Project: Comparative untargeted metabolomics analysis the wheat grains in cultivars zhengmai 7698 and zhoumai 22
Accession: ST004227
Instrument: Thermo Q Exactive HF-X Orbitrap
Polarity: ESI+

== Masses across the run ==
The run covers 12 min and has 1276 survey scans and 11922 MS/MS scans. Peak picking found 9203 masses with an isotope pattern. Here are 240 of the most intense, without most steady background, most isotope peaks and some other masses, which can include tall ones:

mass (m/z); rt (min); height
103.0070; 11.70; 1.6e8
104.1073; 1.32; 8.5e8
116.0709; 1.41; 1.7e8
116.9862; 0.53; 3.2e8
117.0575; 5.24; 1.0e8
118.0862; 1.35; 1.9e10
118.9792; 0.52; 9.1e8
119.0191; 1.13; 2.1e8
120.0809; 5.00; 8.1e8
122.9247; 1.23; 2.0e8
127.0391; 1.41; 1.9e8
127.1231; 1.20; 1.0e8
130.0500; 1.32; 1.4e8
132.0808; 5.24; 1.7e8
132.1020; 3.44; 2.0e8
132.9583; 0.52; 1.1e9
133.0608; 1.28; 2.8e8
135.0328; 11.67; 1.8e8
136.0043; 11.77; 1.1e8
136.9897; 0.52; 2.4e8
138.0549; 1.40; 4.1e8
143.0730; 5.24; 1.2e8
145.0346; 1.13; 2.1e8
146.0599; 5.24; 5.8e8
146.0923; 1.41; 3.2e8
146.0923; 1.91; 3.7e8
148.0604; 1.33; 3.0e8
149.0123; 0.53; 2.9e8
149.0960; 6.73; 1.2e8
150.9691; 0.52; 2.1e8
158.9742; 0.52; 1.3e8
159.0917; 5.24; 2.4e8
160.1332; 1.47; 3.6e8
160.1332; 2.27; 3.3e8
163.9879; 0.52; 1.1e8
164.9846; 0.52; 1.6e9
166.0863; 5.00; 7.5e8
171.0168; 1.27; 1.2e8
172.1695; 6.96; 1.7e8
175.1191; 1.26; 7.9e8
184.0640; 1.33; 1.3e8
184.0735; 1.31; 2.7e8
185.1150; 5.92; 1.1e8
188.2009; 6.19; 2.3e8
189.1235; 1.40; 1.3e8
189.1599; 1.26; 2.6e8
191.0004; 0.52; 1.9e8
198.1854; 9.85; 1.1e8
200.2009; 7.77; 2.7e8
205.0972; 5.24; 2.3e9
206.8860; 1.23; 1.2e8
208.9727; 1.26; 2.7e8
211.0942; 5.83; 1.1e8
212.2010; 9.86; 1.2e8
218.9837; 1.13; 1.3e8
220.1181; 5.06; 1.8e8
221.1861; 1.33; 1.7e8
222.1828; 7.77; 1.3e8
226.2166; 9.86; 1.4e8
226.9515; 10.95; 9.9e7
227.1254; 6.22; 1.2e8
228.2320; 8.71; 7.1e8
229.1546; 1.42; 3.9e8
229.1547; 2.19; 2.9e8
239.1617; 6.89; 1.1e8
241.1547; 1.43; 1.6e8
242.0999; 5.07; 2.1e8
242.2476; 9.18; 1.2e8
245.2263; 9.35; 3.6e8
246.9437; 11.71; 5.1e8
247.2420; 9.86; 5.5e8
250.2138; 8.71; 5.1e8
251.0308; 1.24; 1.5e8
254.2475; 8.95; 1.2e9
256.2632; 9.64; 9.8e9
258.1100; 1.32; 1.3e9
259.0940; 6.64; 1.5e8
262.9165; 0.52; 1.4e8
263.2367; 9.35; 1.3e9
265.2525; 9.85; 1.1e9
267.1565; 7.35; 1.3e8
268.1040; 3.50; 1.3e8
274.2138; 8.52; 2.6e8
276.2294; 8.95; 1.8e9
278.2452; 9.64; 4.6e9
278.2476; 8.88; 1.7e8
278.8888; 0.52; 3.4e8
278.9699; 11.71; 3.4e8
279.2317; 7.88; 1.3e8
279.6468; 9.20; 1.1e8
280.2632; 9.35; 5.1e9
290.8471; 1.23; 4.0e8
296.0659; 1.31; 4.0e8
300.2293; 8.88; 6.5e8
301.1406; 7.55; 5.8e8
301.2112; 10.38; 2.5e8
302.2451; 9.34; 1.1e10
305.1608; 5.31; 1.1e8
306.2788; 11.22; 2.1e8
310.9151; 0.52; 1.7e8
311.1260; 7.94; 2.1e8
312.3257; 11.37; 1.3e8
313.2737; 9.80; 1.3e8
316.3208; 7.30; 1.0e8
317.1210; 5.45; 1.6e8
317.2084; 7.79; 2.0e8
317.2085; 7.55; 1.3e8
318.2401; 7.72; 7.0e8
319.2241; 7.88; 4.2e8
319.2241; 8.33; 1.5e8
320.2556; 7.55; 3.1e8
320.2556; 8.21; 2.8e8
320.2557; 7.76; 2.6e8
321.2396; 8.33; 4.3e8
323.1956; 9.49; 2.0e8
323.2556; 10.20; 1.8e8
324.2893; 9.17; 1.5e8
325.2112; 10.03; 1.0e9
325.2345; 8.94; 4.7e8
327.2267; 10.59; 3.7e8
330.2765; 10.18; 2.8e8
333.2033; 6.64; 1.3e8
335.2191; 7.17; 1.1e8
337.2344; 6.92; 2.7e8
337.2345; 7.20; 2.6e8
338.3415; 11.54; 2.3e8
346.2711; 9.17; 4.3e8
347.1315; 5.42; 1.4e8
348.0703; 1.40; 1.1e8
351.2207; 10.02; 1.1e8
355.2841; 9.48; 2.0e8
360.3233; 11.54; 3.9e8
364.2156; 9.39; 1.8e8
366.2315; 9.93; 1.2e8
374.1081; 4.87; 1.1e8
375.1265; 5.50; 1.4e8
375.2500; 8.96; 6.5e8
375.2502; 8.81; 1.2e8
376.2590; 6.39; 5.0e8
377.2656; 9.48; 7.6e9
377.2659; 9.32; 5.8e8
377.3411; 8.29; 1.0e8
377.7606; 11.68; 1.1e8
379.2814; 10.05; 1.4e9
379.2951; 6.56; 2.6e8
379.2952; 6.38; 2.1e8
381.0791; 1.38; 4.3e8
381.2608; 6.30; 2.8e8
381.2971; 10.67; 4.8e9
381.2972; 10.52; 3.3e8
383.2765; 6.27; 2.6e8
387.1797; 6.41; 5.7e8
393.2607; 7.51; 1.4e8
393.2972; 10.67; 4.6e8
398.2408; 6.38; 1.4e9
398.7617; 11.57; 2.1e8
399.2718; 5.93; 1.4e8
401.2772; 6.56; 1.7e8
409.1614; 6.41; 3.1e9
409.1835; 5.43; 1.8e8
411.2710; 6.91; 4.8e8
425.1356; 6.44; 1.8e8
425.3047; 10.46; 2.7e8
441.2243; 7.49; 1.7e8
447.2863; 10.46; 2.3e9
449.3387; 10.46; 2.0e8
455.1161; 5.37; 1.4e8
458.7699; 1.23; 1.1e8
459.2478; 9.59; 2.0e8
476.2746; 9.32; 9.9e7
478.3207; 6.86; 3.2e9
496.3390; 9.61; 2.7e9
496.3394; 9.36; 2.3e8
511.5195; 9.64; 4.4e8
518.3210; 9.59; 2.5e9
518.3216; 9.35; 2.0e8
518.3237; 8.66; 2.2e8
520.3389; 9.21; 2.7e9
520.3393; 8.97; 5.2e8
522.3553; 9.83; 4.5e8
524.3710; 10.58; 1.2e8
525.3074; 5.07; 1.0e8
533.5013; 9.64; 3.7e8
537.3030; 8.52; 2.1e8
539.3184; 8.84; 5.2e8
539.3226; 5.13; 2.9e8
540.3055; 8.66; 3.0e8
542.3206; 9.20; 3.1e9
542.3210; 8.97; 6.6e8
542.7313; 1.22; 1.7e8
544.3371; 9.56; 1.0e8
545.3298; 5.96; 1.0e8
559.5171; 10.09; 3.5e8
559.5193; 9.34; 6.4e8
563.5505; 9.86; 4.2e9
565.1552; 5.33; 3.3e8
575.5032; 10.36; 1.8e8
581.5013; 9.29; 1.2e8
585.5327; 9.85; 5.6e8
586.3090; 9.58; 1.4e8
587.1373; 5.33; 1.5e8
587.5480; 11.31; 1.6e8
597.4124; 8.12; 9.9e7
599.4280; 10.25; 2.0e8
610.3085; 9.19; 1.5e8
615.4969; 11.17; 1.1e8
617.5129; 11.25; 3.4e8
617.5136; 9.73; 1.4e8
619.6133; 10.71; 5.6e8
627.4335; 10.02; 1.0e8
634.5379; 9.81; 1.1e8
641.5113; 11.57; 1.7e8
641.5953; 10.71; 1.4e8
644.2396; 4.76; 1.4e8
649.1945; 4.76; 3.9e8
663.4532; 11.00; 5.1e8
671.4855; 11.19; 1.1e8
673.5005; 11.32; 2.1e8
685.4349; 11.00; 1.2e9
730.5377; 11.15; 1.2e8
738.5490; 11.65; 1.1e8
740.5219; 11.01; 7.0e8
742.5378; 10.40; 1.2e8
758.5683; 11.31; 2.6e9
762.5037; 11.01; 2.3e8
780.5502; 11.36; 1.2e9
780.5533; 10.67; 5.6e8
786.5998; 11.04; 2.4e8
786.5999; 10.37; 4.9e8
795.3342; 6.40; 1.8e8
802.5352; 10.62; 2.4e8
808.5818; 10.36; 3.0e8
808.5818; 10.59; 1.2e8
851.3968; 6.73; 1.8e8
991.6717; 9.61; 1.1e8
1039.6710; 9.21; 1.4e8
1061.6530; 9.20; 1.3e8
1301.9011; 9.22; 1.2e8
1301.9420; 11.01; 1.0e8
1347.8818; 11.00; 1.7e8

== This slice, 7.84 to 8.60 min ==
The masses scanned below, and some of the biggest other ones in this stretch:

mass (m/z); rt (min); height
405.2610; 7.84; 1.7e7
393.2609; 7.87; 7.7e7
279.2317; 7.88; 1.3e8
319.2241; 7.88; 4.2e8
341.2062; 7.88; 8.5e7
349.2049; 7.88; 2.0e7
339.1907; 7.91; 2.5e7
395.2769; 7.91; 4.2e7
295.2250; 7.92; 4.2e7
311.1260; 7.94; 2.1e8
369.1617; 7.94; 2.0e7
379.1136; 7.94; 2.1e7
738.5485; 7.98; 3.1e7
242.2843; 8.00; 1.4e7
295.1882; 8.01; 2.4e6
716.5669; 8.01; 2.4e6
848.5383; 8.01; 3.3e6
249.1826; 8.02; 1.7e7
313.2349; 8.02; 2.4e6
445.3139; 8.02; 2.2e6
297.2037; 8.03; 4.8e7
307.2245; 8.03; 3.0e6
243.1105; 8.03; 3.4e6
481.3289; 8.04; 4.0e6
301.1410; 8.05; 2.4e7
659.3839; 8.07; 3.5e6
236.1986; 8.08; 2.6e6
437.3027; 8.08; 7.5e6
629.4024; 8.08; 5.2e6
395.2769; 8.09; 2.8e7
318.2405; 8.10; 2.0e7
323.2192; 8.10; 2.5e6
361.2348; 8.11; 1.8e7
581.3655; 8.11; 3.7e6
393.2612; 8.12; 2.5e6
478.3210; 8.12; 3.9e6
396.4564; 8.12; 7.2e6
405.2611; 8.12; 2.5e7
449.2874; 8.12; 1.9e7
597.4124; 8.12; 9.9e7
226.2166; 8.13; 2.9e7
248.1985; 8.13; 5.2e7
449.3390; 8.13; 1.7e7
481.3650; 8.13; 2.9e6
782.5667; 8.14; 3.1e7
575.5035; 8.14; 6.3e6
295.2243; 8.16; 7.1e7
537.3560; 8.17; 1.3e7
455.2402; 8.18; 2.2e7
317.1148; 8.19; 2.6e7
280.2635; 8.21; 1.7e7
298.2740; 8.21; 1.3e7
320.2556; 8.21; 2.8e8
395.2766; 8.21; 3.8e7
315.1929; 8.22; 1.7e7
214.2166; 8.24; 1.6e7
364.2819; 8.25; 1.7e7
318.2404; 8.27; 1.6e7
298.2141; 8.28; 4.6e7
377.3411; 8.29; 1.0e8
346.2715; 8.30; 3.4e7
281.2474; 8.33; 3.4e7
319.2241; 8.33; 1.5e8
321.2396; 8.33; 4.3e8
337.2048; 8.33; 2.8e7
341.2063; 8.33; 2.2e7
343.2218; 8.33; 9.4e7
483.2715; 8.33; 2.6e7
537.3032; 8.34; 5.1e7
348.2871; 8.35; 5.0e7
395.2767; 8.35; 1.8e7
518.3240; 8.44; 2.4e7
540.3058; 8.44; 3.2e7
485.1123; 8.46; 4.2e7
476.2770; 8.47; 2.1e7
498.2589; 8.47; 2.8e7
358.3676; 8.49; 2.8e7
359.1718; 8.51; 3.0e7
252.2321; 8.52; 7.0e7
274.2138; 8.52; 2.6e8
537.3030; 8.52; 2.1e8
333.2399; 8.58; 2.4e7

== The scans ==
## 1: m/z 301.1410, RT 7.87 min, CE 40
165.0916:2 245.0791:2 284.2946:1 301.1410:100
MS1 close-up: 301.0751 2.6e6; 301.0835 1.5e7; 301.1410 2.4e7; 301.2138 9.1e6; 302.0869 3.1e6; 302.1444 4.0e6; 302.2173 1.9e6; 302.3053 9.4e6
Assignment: The ion is C16H22NaO4+.
Peak formulas, by exact mass:
  m/z 301.1410 C16H22NaO4+ (precursor)
  m/z 245.0791 C12H14NaO4+
  m/z 165.0916 C10H13O2+
Ranked candidates for C16H22O4 [M+Na]+:
  Dibutyl phthalate, CCCCOC(=O)c1ccccc1C(=O)OCCCC, p=36%
  none of these, p=64%

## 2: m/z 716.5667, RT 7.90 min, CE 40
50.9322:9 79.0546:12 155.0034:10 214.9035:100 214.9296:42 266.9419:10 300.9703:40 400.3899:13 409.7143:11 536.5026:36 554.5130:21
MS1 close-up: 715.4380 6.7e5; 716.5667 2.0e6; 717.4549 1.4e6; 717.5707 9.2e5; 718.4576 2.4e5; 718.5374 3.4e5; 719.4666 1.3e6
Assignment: Best ion formula, uncertain: C40H78NO9+. Some main peaks are unassigned, so the spectrum may be mixed.

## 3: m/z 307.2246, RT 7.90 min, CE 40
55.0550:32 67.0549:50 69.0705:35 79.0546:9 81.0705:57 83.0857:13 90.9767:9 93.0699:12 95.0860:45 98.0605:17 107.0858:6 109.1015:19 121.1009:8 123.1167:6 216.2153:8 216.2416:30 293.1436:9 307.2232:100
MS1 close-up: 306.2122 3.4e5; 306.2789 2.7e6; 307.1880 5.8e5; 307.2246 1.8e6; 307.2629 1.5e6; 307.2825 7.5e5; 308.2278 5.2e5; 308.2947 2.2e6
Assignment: By mass alone: 123.1167 C9H15+, 121.1009 C9H13+, 109.1015 C8H13+, 107.0858 C8H11+, 98.0605 C5H8NO+, 95.0860 C7H11+, 93.0699 C7H9+, 83.0857 C6H11+, 81.0705 C6H9+, 79.0546 C6H7+, 69.0705 C5H9+, 67.0549 C5H7+, 55.0550 C4H7+. No formula scored well. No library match. The spectrum may be mixed.

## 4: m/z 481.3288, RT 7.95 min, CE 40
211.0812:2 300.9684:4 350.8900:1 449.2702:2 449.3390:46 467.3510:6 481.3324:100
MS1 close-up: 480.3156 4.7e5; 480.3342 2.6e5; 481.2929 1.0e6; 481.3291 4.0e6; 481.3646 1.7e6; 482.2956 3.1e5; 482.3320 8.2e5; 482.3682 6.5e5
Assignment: Candidate ion formulas, none certain: C24H50O7P+ 0.31. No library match.

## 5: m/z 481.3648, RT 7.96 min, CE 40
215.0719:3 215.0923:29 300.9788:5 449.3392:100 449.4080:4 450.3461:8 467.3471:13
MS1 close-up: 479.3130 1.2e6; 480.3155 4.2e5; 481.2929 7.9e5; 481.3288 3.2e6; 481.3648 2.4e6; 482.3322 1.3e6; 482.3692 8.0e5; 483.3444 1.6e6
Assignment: Losses from the precursor: CH4O to 449.3392. Candidate ion formulas, none certain: C25H54O6P+ 0.66. If right, neutral C25H53O6P, [M+H]+. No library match. The spectrum may be mixed.

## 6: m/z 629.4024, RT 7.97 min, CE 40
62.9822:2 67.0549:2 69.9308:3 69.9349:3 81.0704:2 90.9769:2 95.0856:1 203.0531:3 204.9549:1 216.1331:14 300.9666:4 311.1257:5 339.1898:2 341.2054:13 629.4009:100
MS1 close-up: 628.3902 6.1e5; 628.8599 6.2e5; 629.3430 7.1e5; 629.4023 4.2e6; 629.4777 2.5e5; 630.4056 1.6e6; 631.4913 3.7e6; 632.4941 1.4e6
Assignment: By mass alone: 95.0856 C7H11+, 81.0704 C6H9+, 67.0549 C5H7+. No formula scored well. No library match.

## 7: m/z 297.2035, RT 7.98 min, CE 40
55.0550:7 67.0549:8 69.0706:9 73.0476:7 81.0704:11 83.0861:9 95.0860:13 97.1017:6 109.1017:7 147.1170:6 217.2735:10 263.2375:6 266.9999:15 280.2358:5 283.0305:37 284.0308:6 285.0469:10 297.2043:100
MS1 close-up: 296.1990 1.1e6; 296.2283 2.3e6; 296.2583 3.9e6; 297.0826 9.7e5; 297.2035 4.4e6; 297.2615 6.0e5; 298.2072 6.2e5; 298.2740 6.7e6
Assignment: C15H30NaO4+; most likely C15H30O4 as [M+Na]+. No structure assigned.
Peak formulas, by exact mass:
  m/z 297.2043 C15H30NaO4+ (precursor)
  m/z 147.1170 C11H15+
  m/z 109.1017 C8H13+
  m/z 97.1017 C7H13+
  m/z 95.0860 C7H11+
  m/z 83.0861 C6H11+
  m/z 81.0704 C6H9+
  m/z 69.0706 C5H9+
  m/z 67.0549 C5H7+
  m/z 55.0550 C4H7+

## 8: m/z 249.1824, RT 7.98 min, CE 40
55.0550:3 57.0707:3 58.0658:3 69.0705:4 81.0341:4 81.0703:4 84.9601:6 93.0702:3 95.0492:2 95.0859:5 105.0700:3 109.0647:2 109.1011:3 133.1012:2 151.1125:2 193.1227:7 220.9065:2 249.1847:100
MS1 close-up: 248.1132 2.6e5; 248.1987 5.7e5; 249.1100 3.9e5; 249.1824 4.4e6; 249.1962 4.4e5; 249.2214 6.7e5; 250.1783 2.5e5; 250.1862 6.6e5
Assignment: By mass alone: 109.1011 C8H13+, 95.0859 C7H11+, 81.0703 C6H9+, 69.0705 C5H9+, 58.0658 C3H8N+, 57.0707 C4H9+, 55.0550 C4H7+. No formula scored well. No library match.

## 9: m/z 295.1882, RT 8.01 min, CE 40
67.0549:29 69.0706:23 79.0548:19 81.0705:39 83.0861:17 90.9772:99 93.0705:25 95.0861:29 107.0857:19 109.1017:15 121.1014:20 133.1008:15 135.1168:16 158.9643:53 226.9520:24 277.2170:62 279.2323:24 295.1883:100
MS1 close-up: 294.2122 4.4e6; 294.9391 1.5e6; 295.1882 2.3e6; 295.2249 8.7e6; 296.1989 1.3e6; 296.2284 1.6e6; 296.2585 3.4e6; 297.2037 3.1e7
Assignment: By mass alone: 109.1017 C8H13+, 95.0861 C7H11+, 93.0705 C7H9+, 83.0861 C6H11+, 81.0705 C6H9+, 79.0548 C6H7+, 69.0706 C5H9+, 67.0549 C5H7+. No formula scored well. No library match. The spectrum may be mixed.

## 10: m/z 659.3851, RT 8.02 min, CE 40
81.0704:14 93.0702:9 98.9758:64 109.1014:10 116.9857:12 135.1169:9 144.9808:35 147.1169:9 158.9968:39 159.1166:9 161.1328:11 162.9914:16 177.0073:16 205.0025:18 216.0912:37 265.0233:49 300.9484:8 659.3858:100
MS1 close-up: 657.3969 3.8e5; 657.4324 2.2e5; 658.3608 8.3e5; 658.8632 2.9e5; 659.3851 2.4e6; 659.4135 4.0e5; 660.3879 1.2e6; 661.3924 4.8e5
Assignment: By mass alone: 161.1328 C12H17+, 159.1166 C12H15+, 147.1169 C11H15+, 135.1169 C10H15+, 109.1014 C8H13+, 93.0702 C7H9+, 81.0704 C6H9+. No formula scored well. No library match.

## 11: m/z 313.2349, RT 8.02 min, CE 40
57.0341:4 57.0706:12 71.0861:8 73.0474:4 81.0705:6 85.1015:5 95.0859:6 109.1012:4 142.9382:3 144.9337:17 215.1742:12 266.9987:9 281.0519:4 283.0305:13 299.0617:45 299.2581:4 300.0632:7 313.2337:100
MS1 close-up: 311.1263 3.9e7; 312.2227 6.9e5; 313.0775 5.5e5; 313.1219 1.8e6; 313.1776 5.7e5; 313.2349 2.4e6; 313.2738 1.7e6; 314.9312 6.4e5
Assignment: Likely siloxane background ion. The spectrum may be mixed.

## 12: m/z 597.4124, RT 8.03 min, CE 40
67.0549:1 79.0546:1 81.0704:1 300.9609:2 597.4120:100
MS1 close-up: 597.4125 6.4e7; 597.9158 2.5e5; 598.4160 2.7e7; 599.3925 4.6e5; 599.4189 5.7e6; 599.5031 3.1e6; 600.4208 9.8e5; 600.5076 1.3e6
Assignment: The ion is C35H58NaO6+. This scan alone may not settle the call.

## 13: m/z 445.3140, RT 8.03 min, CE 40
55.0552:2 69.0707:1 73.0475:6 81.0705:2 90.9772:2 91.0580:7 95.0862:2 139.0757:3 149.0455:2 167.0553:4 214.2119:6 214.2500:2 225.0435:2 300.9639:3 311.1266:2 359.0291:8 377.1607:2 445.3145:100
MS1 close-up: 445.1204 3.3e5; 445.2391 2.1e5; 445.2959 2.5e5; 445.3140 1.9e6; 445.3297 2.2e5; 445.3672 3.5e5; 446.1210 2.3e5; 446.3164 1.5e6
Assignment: Likely siloxane background ion. This scan alone may not settle the call.

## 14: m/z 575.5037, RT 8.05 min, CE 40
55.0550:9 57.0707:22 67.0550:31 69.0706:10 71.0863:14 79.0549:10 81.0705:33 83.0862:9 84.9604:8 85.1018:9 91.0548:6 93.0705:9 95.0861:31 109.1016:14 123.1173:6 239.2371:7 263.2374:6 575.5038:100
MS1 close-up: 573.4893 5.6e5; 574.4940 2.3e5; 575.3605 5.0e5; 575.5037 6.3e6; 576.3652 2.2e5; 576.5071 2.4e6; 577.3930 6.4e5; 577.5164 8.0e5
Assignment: C37H67O4+; most likely C37H68O5 as [M+H-H2O]+. No structure assigned. Likely class: Glycerolipids.
Peak formulas, by exact mass:
  m/z 575.5038 C37H67O4+ (precursor)
  m/z 263.2374 C18H31O+
  m/z 239.2371 C16H31O+
  m/z 123.1173 C9H15+
  m/z 109.1016 C8H13+
  m/z 95.0861 C7H11+
  m/z 93.0705 C7H9+
  m/z 91.0548 C7H7+
  m/z 85.1018 C6H13+
  m/z 83.0862 C6H11+
  m/z 81.0705 C6H9+
  m/z 79.0549 C6H7+
  m/z 71.0863 C5H11+
  m/z 69.0706 C5H9+
  m/z 67.0550 C5H7+
  m/z 57.0707 C4H9+
  m/z 55.0550 C4H7+

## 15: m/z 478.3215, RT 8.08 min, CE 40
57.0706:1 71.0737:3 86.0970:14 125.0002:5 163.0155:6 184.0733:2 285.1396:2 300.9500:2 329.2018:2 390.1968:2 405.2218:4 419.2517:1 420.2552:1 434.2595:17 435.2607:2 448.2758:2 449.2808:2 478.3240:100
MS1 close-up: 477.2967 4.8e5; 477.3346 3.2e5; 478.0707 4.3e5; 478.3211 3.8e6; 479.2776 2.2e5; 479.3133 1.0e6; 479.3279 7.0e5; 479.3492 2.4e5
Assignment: [M+H]+ of C33H39N3; best candidate, uncertain: CCN=C1C=CC(=C(c2ccc(N(CC)CC)cc2)c2ccc(N(CC)CC)cc2)c2ccccc21.
Peak formulas, by exact mass:
  m/z 478.3240 C33H40N3+ (precursor)
  m/z 448.2758 C31H34N3+
  m/z 434.2595 C30H32N3+
  m/z 329.2018 C23H25N2+
  m/z 285.1396 C20H17N2+
  m/z 86.0970 C5H12N+
  m/z 57.0706 C4H9+
Ranked candidates for C33H39N3 [M+H]+:
  CCN=C1C=CC(=C(c2ccc(N(CC)CC)cc2)c2ccc(N(CC)CC)cc2)c2ccccc21, p=70%
  none of these, p=30%

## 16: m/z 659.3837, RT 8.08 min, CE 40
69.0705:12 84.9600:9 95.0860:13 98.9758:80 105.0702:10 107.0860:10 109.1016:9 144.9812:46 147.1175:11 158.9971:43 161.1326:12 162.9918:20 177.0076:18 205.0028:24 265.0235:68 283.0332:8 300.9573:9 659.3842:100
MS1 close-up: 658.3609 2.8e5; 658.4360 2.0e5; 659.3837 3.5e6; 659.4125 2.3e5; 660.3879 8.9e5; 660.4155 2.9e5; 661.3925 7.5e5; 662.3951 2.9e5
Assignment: By mass alone: 161.1326 C12H17+, 147.1175 C11H15+, 109.1016 C8H13+, 107.0860 C8H11+, 105.0702 C8H9+, 95.0860 C7H11+, 69.0705 C5H9+. No formula scored well. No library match.

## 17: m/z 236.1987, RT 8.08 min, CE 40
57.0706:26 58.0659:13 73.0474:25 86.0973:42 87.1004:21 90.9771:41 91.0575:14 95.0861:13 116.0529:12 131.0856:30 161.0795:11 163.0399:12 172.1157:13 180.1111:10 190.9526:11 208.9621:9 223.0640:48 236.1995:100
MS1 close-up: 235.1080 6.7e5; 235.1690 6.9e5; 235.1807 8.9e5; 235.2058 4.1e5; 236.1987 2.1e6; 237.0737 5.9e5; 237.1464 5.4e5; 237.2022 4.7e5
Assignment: The ion is C13H27NNaO+. This ion alone may not settle the call.

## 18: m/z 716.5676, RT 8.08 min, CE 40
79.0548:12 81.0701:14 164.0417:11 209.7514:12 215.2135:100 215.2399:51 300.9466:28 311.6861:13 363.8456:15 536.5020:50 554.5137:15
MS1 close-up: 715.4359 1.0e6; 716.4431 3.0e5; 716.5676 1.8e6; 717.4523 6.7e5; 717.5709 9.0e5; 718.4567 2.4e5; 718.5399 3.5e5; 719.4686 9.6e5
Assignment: Best ion formula, uncertain: C40H78NO9+. This scan alone may not settle the call. Some main peaks are unassigned, so the spectrum may be mixed.

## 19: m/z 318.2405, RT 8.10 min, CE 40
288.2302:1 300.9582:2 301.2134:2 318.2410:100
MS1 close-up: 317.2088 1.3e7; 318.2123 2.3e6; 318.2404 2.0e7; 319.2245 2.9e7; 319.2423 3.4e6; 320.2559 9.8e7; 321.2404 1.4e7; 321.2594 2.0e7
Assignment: Best ion formula, uncertain: C18H33NNaO2+.
Peak formulas, by exact mass:
  m/z 318.2410 C18H33NNaO2+ (precursor)
  m/z 301.2134 C18H30NaO2+
  m/z 288.2302 C17H31NNaO+
Ranked candidates for C18H33NO2 [M+Na]+:
  18-aminooctadeca-9,12-dienoic acid, NCCCCCC=CCC=CCCCCCCCC(=O)O, p=6%
  CCCCCCCCCCCC=CC=CC(=O)C(N)CO (in silico), p=5%
  none of these, p=89%

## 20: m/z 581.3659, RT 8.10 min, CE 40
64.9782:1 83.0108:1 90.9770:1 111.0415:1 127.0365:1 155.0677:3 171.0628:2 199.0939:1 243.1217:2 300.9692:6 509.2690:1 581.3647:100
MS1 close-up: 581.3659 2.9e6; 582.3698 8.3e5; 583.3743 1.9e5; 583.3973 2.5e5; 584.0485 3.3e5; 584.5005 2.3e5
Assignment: The ion is C30H54NaO9+.
Peak formulas, by exact mass:
  m/z 581.3647 C30H54NaO9+ (precursor)
  m/z 243.1217 C10H20NaO5+
  m/z 199.0939 C8H16NaO4+
  m/z 171.0628 C6H12NaO4+
  m/z 155.0677 C6H12NaO3+
  m/z 127.0365 C4H8NaO3+
  m/z 111.0415 C4H8NaO2+
  m/z 83.0108 C2H4NaO2+

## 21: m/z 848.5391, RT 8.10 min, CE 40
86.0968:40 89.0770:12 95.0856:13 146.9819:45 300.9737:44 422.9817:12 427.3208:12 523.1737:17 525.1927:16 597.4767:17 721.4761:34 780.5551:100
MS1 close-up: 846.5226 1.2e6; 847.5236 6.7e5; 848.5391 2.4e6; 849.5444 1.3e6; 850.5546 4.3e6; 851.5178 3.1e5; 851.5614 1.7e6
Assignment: By mass alone: 95.0856 C7H11+, 86.0968 C5H12N+. Commonly read as 86.0968 (leucine or isoleucine immonium), though other structures fit. No formula scored well. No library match.

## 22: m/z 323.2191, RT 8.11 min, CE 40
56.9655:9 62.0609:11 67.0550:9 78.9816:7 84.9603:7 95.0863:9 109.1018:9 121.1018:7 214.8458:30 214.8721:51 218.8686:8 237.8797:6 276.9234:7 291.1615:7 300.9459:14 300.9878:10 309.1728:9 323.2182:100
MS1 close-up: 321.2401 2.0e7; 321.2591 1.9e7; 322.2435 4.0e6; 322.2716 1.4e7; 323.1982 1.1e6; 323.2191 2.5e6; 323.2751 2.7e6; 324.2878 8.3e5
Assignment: The ion is C17H32NaO4+. This ion alone may not settle the call. The spectrum may be mixed.

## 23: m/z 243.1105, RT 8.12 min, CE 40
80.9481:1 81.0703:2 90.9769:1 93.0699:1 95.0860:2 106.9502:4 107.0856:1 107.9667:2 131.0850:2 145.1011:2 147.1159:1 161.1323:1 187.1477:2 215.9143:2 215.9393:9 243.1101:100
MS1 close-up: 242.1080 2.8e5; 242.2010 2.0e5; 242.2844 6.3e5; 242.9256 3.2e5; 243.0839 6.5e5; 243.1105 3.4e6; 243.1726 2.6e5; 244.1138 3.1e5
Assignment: The ion is C12H16N2NaO2+. This ion alone may not settle the call.

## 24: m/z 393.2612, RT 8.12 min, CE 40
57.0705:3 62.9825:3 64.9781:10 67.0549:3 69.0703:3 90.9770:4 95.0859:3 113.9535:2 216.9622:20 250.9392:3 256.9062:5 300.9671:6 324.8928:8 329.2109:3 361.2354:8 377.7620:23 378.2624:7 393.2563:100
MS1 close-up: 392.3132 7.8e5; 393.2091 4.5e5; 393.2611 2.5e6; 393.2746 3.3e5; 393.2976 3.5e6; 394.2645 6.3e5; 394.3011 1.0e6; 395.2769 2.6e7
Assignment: Losses from the precursor: CH4O to 361.2354. By mass alone: 95.0859 C7H11+, 69.0703 C5H9+, 67.0549 C5H7+, 57.0705 C4H9+. No formula scored well. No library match. The spectrum may be mixed.

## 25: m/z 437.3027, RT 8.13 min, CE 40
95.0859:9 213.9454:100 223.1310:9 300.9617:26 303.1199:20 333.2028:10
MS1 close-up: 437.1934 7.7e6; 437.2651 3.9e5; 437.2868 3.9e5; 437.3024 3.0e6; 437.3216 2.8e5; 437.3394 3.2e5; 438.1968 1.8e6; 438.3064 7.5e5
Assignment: The ion is C27H42NaO3+. This ion alone may not settle the call. The spectrum may be mixed.

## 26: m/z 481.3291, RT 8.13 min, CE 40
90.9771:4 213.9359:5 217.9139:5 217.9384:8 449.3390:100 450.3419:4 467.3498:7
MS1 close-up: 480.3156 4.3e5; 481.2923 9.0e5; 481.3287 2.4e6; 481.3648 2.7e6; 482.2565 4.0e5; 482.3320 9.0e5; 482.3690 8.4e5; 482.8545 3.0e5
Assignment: Candidate ion formulas, none certain: C24H50O7P+ 0.10. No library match. The spectrum may be mixed.

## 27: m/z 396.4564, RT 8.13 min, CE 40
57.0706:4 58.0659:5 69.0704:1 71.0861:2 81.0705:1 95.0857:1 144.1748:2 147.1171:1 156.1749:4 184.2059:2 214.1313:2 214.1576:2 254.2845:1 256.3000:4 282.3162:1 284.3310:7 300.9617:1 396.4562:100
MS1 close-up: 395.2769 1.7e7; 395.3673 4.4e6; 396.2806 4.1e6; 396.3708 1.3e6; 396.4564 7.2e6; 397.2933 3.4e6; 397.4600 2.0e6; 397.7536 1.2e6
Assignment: C27H58N+; most likely C27H58N as [M]+. No structure assigned.
Peak formulas, by exact mass:
  m/z 396.4562 C27H58N+ (precursor)
  m/z 284.3310 C19H42N+
  m/z 282.3162 C19H40N+
  m/z 256.3000 C17H38N+
  m/z 254.2845 C17H36N+
  m/z 184.2059 C12H26N+
  m/z 156.1749 C10H22N+
  m/z 144.1748 C9H22N+
  m/z 71.0861 C5H11+
  m/z 69.0704 C5H9+
  m/z 58.0659 C3H8N+
  m/z 57.0706 C4H9+
Ranked candidates for C27H58N [M]+:
  decyl-methyl-dioctylazanium, CCCCCCCCCC[N+](C)(CCCCCCCC)CCCCCCCC, p=44%
  none of these, p=56%

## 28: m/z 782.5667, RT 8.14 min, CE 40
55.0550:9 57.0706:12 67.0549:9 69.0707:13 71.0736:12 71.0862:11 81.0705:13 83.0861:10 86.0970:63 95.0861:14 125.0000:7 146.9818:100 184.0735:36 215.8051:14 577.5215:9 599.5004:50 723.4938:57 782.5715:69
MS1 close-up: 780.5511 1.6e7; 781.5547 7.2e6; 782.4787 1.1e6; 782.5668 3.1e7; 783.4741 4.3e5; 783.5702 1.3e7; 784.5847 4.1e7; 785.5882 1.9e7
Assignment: Best ion formula, uncertain: C42H82NNaO8P+. Likely class: Glycerophospholipids.
Peak formulas, by exact mass:
  m/z 782.5715 C42H82NNaO8P+ (precursor)
  m/z 723.4938 C39H73NaO8P+
  m/z 599.5004 C37H68NaO4+
  m/z 577.5215 C37H69O4+
  m/z 146.9818 C2H5NaO4P+
  m/z 95.0861 C7H11+
  m/z 86.0970 C5H12N+
  m/z 83.0861 C6H11+
  m/z 81.0705 C6H9+
  m/z 71.0862 C5H11+
  m/z 69.0707 C5H9+
  m/z 67.0549 C5H7+
  m/z 57.0706 C4H9+
  m/z 55.0550 C4H7+

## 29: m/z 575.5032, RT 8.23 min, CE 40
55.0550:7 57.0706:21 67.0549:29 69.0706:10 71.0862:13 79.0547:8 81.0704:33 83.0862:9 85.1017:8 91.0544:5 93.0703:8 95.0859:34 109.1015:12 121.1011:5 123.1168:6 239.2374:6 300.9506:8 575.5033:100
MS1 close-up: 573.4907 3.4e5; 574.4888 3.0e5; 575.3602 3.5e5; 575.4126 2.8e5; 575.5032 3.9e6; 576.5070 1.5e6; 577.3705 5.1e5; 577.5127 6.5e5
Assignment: The ion is C37H67O4+.
Peak formulas, by exact mass:
  m/z 575.5033 C37H67O4+ (precursor)
  m/z 239.2374 C16H31O+
  m/z 123.1168 C9H15+
  m/z 121.1011 C9H13+
  m/z 109.1015 C8H13+
  m/z 95.0859 C7H11+
  m/z 93.0703 C7H9+
  m/z 91.0544 C7H7+
  m/z 85.1017 C6H13+
  m/z 83.0862 C6H11+
  m/z 81.0704 C6H9+
  m/z 79.0547 C6H7+
  m/z 71.0862 C5H11+
  m/z 69.0706 C5H9+
  m/z 67.0549 C5H7+
  m/z 57.0706 C4H9+
  m/z 55.0550 C4H7+

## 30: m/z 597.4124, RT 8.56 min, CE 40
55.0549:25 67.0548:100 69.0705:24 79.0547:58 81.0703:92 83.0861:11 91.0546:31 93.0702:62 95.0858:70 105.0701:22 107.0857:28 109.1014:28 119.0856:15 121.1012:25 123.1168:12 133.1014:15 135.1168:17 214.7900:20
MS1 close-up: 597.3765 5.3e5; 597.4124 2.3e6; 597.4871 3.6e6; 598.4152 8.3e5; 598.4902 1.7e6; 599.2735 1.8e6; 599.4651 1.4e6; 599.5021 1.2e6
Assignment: Tentatively Stigmasterol glucoside, CCC(C=CC(C)C1CCC2C3CC=C4CC(OC5OC(CO)C(O)C(O)C5O)CCC4(C)C3CCC12C)C(C)C or a related isomer (C35H58O6, [M+Na]+). This scan alone may not settle the call. The spectrum may be mixed.
Peak formulas, by exact mass:
  m/z 135.1168 C10H15+
  m/z 133.1014 C10H13+
  m/z 123.1168 C9H15+
  m/z 121.1012 C9H13+
  m/z 119.0856 C9H11+
  m/z 109.1014 C8H13+
  m/z 107.0857 C8H11+
  m/z 105.0701 C8H9+
  m/z 95.0858 C7H11+
  m/z 93.0702 C7H9+
  m/z 91.0546 C7H7+
  m/z 83.0861 C6H11+
  m/z 81.0703 C6H9+
  m/z 79.0547 C6H7+
  m/z 69.0705 C5H9+
  m/z 67.0548 C5H7+
  m/z 55.0549 C4H7+
Ranked candidates for C35H58O6 [M+Na]+:
  Stigmasterol glucoside, CCC(C=CC(C)C1CCC2C3CC=C4CC(OC5OC(CO)C(O)C(O)C5O)CCC4(C)C3CCC12C)C(C)C, p=32%
  none of these, p=68%

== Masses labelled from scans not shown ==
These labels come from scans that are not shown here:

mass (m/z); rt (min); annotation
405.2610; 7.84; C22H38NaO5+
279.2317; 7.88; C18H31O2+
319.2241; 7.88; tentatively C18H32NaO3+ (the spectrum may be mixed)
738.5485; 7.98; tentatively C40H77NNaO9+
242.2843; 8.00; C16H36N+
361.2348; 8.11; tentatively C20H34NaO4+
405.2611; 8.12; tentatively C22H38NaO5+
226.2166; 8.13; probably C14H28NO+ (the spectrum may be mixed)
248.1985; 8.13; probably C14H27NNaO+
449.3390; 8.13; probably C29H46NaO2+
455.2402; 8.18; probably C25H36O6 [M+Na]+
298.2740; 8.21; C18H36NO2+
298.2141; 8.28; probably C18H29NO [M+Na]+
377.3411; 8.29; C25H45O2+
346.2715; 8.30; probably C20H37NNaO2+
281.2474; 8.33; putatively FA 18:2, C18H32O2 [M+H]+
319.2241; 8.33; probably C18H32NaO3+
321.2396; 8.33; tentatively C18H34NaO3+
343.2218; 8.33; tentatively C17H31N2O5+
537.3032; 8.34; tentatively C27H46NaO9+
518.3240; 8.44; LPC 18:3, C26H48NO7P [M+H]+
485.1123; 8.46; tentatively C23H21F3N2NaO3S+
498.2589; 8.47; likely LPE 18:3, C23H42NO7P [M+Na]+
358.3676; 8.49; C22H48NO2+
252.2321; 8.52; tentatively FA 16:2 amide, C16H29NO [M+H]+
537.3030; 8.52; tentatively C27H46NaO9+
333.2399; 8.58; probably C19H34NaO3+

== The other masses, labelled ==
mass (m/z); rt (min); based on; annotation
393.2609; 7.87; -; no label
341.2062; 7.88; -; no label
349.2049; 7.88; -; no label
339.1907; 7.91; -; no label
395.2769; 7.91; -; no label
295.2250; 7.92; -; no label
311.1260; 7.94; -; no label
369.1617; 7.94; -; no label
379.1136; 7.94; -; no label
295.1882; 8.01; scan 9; no label
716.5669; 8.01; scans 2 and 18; tentatively C40H78NO9+ (the spectrum may be mixed)
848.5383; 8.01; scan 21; no label
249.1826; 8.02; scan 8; no label
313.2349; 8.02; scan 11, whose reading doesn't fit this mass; no label
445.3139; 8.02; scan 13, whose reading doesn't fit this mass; no label
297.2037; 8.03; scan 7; probably C15H30O4 [M+Na]+
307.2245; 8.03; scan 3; no label
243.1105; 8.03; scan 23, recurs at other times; probably C12H16N2NaO2+ (perhaps background, or a peak's tail)
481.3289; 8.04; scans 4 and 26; no label
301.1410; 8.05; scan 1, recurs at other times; C16H22NaO4+ (perhaps background, or a peak's tail)
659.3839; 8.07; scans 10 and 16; no label
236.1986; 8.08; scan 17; probably C13H27NNaO+
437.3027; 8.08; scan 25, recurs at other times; probably C27H42NaO3+ (the spectrum may be mixed) (perhaps background, or a peak's tail)
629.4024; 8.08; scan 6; no label
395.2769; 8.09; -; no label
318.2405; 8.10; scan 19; tentatively C18H33NNaO2+
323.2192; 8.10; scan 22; probably C17H32NaO4+ (the spectrum may be mixed)
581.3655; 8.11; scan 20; C30H54NaO9+
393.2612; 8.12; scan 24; no label
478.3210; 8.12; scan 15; tentatively CCN=C1C=CC(=C(c2ccc(N(CC)CC)cc2)c2ccc(N(CC)CC)cc2)c2ccccc21, C33H39N3 [M+H]+, usually a lab contaminant
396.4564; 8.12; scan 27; probably C27H58N [M]+
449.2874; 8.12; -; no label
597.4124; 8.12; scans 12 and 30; tentatively Stigmasterol glucoside or an isomer, C35H58O6 [M+Na]+ (the spectrum may be mixed)
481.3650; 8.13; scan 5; no label
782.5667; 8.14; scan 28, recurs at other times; tentatively C42H82NNaO8P+ (perhaps background, or a peak's tail)
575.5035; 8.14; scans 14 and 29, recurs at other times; probably C37H68O5 [M+H-H2O]+ (perhaps background, or a peak's tail)
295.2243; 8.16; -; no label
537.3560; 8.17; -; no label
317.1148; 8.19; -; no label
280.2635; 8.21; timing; probably [M+H-H2O]+ of the molecule that gives 298.2740 (C18H35NO2)
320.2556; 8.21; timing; probably [M+Na]+ of the molecule that gives 298.2740 (C18H35NO2)
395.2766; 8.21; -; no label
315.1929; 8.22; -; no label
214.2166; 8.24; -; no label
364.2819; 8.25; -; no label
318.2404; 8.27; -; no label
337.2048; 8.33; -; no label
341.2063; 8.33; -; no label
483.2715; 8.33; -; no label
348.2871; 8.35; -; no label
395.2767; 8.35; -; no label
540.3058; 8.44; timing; probably [M+Na]+ of the molecule that gives 518.3240 (LPC 18:3)
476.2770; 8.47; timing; probably [M+H]+ of the molecule that gives 498.2589 (likely LPE 18:3)
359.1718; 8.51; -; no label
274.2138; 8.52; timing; probably [M+Na]+ of the molecule that gives 252.2321 (tentatively FA 16:2 amide)

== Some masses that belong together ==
- At 8.21 min, 3 masses probably come from one molecule, C18H35NO2: 298.2740 [M+H]+, 320.2556 [M+Na]+ and 280.2635 [M+H-H2O]+.
- At 8.44 min, 2 masses probably come from one molecule, LPC 18:3 (C26H48NO7P): 518.3240 [M+H]+ and 540.3058 [M+Na]+.
- At 8.47 min, 2 masses probably come from one molecule, likely LPE 18:3 (C23H42NO7P): 498.2589 [M+Na]+ and 476.2770 [M+H]+.
- At 8.52 min, 2 masses probably come from one molecule, tentatively FA 16:2 amide (C16H29NO): 252.2321 [M+H]+ and 274.2138 [M+Na]+.